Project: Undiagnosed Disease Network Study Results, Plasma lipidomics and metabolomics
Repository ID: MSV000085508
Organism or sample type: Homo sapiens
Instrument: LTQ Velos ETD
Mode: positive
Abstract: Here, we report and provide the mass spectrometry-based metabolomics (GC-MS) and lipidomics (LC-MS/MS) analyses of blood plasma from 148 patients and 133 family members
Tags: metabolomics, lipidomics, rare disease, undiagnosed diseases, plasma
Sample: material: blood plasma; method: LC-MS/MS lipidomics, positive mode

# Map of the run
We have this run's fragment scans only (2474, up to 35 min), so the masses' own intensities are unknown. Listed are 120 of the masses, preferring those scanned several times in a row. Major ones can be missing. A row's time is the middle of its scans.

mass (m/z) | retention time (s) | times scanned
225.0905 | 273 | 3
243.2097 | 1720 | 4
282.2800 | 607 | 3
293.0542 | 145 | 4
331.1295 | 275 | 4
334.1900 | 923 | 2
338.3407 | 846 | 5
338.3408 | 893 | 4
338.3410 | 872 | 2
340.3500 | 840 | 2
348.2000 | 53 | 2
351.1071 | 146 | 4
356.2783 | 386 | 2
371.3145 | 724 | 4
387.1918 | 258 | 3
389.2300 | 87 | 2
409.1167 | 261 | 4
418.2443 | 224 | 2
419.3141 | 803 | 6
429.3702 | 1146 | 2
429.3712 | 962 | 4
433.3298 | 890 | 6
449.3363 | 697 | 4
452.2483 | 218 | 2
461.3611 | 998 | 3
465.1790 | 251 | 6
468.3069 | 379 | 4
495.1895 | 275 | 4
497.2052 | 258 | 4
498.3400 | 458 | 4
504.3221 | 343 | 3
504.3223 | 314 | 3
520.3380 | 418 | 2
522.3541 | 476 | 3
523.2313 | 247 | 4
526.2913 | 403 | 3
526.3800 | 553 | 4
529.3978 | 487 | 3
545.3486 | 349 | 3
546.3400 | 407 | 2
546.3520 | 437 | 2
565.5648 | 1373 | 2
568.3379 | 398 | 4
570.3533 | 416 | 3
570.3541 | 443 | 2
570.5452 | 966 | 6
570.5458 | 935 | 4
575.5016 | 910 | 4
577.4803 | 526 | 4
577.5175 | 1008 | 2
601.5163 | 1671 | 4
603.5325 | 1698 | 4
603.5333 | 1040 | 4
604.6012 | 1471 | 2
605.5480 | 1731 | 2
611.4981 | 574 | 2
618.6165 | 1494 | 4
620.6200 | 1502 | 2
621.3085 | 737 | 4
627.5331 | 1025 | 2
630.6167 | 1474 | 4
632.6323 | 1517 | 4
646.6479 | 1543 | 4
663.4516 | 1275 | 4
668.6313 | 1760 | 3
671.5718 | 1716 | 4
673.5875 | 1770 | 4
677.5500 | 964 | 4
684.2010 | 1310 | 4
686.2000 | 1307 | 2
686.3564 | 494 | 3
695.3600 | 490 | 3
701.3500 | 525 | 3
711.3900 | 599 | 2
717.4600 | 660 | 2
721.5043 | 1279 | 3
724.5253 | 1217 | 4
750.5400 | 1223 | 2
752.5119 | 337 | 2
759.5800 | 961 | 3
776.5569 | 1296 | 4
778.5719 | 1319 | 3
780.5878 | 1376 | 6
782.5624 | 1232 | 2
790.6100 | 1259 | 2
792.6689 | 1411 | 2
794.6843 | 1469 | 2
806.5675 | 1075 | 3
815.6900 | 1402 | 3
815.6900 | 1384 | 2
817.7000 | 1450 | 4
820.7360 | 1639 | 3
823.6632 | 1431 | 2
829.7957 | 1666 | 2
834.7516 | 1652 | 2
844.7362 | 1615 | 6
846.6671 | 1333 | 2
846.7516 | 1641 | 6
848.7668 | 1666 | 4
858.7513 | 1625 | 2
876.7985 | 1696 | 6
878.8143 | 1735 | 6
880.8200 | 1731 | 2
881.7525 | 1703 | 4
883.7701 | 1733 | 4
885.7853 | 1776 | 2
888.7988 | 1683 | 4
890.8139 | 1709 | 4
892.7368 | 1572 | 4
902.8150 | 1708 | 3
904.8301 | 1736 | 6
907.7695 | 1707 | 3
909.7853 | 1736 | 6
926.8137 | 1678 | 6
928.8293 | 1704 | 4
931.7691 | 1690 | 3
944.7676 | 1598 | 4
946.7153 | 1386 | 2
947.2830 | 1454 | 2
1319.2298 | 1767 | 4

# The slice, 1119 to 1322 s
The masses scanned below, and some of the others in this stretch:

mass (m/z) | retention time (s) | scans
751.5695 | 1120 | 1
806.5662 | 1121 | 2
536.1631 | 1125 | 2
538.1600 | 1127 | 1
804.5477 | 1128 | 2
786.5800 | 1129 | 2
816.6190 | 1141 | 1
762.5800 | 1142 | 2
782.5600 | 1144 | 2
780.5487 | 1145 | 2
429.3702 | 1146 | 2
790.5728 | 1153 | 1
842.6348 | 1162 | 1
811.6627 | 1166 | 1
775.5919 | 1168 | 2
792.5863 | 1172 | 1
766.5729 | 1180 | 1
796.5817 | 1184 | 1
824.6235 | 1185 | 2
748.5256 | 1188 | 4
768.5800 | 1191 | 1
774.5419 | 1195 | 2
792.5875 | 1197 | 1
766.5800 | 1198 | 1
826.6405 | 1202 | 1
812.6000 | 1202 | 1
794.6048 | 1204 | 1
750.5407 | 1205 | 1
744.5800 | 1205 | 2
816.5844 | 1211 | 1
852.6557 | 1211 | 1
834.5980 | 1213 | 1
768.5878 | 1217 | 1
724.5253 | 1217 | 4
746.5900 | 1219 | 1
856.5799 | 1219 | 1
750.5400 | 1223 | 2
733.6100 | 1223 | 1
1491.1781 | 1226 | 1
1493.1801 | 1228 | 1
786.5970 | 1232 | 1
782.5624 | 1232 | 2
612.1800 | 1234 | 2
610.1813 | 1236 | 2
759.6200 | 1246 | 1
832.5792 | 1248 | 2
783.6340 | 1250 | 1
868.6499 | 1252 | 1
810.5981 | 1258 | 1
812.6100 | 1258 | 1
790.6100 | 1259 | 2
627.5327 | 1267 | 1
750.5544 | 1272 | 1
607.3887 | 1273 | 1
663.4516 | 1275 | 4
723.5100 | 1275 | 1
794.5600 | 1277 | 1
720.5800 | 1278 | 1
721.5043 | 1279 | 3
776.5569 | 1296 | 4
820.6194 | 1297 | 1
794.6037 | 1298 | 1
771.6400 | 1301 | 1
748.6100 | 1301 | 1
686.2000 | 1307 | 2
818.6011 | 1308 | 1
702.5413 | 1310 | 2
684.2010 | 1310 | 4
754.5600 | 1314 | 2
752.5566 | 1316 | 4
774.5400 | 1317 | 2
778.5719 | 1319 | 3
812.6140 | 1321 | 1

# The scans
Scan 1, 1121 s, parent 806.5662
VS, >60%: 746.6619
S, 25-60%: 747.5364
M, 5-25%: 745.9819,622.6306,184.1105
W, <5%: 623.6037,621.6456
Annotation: Ion formula probably C46H81NO8P+. Much of the strong signal is not assigned to this ion.

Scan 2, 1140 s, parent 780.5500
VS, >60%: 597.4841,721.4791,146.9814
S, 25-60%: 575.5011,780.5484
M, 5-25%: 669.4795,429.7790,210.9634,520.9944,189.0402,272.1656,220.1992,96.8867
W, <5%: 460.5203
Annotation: C42H80NNaO8P+; most likely C42H80NO8P as [M+Na]+. No structure assigned. Likely class: Glycerophospholipids.
Annotated peaks: 146.9814 C2H5NaO4P+; 210.9634 C4H4O8P+; 669.4795 C36H71NaO7P+; 721.4791 C39H71NaO8P+ loss of C3H9N; 780.5484 C42H80NNaO8P+ precursor

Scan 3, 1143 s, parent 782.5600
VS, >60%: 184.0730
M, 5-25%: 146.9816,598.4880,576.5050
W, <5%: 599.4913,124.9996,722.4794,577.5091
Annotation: Ion formula probably C42H82NNaO8P+. Likely class: Glycerophospholipids.
Annotated peaks: 146.9816 C2H5NaO4P+

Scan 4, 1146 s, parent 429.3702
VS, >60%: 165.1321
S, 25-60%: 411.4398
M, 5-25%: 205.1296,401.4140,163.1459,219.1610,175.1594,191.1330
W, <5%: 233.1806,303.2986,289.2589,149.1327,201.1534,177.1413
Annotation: The ion is C29H49O2+. A better scan would help confirm this. Much of the strong signal is not assigned to this ion.

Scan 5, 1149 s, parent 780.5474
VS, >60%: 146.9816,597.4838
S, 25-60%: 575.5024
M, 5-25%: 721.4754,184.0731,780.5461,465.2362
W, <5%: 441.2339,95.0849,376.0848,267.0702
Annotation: C42H80NNaO8P+; most likely C42H80NO8P as [M+Na]+. No structure assigned. Likely class: Glycerophospholipids.
Annotated peaks: 146.9816 C2H5NaO4P+; 465.2362 C23H39NaO6P+; 575.5024 C37H67O4+; 721.4754 C39H71NaO8P+ loss of C3H9N; 780.5461 C42H80NNaO8P+ precursor

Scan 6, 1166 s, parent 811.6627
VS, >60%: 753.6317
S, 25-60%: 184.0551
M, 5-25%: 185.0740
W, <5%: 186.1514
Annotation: Ion formula probably C47H92N2O6P+. A better scan would help confirm this.

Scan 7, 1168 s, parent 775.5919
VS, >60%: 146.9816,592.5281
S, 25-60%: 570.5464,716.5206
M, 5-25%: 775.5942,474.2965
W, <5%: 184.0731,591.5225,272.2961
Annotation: Ion formula probably C42H84N2O8P+. A better scan would help confirm this.
Annotated peaks: 184.0731 C5H15NO4P+; 474.2965 C24H45NO6P+; 592.5281 C37H70NO4+; 716.5206 C39H75NO8P+ loss of C3H9N; 775.5942 C42H84N2O8P+ precursor

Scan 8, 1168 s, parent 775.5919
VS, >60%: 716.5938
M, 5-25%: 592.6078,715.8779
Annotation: Ion formula probably C42H84N2O8P+. A better scan would help confirm this.
Annotated peaks: 716.5938 C41H83NO6P+ loss of CHNO2

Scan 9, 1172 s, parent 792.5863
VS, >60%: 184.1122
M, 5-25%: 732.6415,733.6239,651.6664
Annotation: Likely the lipid PC O-38:6 (C46H82NO7P, [M+H]+).
Annotated peaks: 184.1122 C13H14N+

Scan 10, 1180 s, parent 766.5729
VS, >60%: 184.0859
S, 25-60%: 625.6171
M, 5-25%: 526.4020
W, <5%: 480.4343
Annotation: A weak lead: PC 36:3, C44H82NO8P, [M+H-H2O]+. A better scan would help confirm this.
Annotated peaks: 526.4020 C30H57NO4P+

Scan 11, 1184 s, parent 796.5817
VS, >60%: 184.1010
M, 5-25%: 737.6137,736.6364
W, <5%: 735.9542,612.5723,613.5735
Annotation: Ion formula probably C45H83NO8P+. Likely class: Glycerophospholipids. A better scan would help confirm this.

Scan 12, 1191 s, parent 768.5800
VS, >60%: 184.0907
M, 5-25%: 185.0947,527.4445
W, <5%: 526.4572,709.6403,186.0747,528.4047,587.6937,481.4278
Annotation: Ion formula probably C44H81NO7P+. What was isolated is the M+2 isotope of that ion.

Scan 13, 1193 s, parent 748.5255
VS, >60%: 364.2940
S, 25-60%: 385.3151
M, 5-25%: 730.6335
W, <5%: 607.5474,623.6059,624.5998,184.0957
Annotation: Ion formula probably C43H75NO7P+. A better scan would help confirm this.

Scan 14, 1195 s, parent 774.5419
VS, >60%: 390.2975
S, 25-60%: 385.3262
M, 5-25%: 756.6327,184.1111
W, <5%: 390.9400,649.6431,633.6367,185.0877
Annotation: Ion formula probably C45H77NO7P+. A better scan would help confirm this.

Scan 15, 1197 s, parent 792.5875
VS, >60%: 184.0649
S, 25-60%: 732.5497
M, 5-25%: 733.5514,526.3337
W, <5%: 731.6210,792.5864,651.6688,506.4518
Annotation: Ion formula probably C46H83NO7P+. Likely class: Glycerophospholipids. A better scan would help confirm this.

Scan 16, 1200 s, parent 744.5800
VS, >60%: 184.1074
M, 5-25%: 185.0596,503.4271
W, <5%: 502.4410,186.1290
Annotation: Ion formula probably C42H81NO7P+. What was isolated is the M+2 isotope of that ion.

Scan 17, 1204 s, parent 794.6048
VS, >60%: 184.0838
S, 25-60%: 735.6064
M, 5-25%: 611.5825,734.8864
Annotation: Ion formula probably C46H85NO7P+. Much of the strong signal is not assigned to this ion.

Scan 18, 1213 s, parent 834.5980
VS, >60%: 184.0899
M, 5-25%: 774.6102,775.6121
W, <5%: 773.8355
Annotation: Ion formula probably C48H85NO8P+.

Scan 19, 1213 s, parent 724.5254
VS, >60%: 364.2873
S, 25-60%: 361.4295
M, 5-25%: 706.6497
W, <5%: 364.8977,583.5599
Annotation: Ion formula probably C41H75NO7P+. A better scan would help confirm this.

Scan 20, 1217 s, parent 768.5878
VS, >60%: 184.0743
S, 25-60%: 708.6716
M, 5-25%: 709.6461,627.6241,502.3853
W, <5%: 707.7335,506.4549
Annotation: [M+H]+ of PC O-36:4, C44H82NO7P (rule-based lipid annotation).

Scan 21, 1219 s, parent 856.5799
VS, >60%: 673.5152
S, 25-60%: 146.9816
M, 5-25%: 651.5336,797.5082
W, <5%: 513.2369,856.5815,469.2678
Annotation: A weak lead: PC 40:6, C48H84NO8P, [M+Na]+.
Annotated peaks: 146.9816 C2H5NaO4P+; 513.2369 C27H39NaO6P+; 651.5336 C43H71O4+; 797.5082 C45H75NaO8P+ loss of C3H9N; 856.5815 C48H84NNaO8P+ precursor

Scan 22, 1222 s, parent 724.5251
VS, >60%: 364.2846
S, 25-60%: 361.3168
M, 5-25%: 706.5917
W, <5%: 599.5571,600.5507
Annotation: Ion formula probably C41H75NO7P+. Likely class: Glycerophospholipids. A better scan would help confirm this.
Annotated peaks: 364.2846 C22H38NO3+

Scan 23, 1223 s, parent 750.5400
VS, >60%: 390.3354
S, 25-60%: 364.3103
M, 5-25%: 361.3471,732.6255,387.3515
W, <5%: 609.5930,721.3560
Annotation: Ion formula probably C43H77NO7P+. A better scan would help confirm this.
Annotated peaks: 361.3471 C25H45O+; 390.3354 C25H44NO2+

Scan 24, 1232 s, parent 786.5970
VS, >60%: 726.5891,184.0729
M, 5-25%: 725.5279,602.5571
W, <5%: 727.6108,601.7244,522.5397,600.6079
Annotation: PC 36:2, C44H84NO8P, [M+H]+; phosphatidylcholine by its class-specific fragments.
Annotated peaks: 184.0729 C5H15NO4P+

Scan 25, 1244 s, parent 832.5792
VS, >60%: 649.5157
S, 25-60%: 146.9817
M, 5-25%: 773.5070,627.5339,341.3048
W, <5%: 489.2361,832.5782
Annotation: A weak lead: PC 38:4, C46H84NO8P, [M+Na]+.
Annotated peaks: 146.9817 C2H5NaO4P+; 341.3048 C21H41O3+; 489.2361 C25H39NaO6P+; 627.5339 C41H71O4+; 773.5070 C43H75NaO8P+ loss of C3H9N; 832.5782 C46H84NNaO8P+ precursor

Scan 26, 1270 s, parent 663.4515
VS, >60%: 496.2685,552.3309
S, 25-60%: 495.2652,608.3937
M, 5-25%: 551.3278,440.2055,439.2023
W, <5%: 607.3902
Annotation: [M+H]+ of C42H63O4P, probably Tris(2,4-di-tert-butylphenyl)phosphate, CC(C)(C)c1ccc(OP(=O)(Oc2ccc(C(C)(C)C)cc2C(C)(C)C)Oc2ccc(C(C)(C)C)cc2C(C)(C)C)c(C(C)(C)C)c1.

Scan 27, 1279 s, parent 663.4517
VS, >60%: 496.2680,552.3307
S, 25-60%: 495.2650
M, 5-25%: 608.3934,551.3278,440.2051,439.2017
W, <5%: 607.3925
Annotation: [M+H]+ of C42H63O4P, probably Tris(2,4-di-tert-butylphenyl)phosphate, CC(C)(C)c1ccc(OP(=O)(Oc2ccc(C(C)(C)C)cc2C(C)(C)C)Oc2ccc(C(C)(C)C)cc2C(C)(C)C)c(C(C)(C)C)c1. Much of the strong signal is not assigned to this ion.

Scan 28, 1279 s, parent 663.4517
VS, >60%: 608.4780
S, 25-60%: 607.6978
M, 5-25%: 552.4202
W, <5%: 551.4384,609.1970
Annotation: The ion is C42H64O4P+. A better scan would help confirm this.

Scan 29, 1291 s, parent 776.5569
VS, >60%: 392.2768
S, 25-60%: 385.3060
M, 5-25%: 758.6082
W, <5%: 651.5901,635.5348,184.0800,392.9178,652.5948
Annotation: Ion formula probably C45H79NO7P+. A better scan would help confirm this.

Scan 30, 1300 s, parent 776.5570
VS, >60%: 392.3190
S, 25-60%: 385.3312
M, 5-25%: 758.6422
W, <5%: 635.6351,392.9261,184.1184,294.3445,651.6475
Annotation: The ion is C45H79NO7P+. Likely class: Glycerophospholipids. A better scan would help confirm this.
Annotated peaks: 385.3312 C23H45O4+

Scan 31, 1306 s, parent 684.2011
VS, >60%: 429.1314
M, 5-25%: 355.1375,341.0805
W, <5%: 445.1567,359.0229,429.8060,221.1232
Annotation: Likely siloxane background ion. A better scan would help confirm this.

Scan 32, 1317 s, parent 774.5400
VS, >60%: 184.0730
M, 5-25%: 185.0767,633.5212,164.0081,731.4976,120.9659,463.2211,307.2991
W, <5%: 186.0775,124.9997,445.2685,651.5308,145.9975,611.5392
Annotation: Ion formula probably C45H77NO7P+. A better scan would help confirm this.
Annotated peaks: 184.0730 C5H15NO4P+; 307.2991 C21H39O+; 731.4976 C43H72O7P+ loss of C2H5N

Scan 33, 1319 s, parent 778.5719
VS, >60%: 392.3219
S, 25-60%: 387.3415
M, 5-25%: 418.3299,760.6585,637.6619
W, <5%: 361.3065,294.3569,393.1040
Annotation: Ion formula probably C45H81NO7P+. A better scan would help confirm this.

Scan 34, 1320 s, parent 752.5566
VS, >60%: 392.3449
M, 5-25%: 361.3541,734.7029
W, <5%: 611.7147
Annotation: The ion is C43H79NO7P+. A better scan would help confirm this.

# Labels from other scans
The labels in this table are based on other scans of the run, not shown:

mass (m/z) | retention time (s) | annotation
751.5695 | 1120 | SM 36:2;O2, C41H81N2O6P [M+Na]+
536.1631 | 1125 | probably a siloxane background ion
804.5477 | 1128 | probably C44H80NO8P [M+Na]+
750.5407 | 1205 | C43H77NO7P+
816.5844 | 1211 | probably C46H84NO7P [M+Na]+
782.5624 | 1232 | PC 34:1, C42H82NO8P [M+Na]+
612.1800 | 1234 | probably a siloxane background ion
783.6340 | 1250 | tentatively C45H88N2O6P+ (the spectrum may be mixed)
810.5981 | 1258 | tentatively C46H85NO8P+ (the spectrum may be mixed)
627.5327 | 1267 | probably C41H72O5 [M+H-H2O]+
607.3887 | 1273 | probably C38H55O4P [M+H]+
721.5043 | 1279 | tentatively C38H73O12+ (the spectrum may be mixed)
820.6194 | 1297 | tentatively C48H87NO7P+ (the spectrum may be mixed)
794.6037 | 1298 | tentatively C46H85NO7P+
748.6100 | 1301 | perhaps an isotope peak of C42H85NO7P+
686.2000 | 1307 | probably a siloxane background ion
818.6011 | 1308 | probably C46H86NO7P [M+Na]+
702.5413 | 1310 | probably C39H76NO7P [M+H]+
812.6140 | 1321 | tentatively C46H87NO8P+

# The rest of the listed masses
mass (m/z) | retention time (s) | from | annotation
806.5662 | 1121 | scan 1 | tentatively C46H81NO8P+ (the spectrum may be mixed)
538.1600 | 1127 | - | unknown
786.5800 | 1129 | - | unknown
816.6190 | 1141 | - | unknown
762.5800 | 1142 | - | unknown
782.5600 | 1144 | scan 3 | tentatively C42H82NNaO8P+
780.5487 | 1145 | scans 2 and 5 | probably C42H80NO8P [M+Na]+
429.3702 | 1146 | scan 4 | probably C29H49O2+ (the spectrum may be mixed)
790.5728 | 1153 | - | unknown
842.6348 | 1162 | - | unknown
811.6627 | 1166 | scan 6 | tentatively C47H92N2O6P+
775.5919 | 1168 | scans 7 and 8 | tentatively C42H84N2O8P+
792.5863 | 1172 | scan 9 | likely PC O-38:6, C46H82NO7P [M+H]+
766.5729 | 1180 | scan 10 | tentatively PC 36:3, C44H82NO8P [M+H-H2O]+
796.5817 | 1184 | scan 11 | tentatively C45H83NO8P+
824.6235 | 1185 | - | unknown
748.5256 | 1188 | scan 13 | tentatively C43H75NO7P+
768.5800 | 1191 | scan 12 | perhaps an isotope peak of C44H81NO7P+
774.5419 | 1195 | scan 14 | tentatively C45H77NO7P+
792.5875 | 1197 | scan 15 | tentatively C46H83NO7P+
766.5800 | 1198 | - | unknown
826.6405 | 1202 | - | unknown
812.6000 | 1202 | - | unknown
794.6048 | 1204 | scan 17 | tentatively C46H85NO7P+ (the spectrum may be mixed)
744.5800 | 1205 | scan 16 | perhaps an isotope peak of C42H81NO7P+
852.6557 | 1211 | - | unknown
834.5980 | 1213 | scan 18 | tentatively C48H85NO8P+
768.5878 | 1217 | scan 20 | PC O-36:4, C44H82NO7P [M+H]+
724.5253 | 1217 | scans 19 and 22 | tentatively C41H75NO7P+
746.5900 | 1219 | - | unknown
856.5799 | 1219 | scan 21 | tentatively PC 40:6, C48H84NO8P [M+Na]+
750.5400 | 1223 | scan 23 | tentatively C43H77NO7P+
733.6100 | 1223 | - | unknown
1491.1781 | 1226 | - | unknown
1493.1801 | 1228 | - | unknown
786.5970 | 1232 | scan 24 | PC 36:2, C44H84NO8P [M+H]+
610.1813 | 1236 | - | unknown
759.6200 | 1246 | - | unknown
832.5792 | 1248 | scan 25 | tentatively PC 38:4, C46H84NO8P [M+Na]+
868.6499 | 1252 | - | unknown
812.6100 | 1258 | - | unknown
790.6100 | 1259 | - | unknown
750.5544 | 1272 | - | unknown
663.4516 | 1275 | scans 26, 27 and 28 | likely Tris(2,4-di-tert-butylphenyl)phosphate, C42H63O4P [M+H]+, usually a lab contaminant
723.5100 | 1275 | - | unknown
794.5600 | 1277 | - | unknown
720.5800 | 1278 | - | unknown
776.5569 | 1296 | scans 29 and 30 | tentatively C45H79NO7P+
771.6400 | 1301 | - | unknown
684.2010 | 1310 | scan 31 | probably a siloxane background ion
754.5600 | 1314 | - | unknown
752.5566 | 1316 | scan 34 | probably C43H79NO7P+
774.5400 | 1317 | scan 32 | tentatively C45H77NO7P+
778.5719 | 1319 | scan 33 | tentatively C45H81NO7P+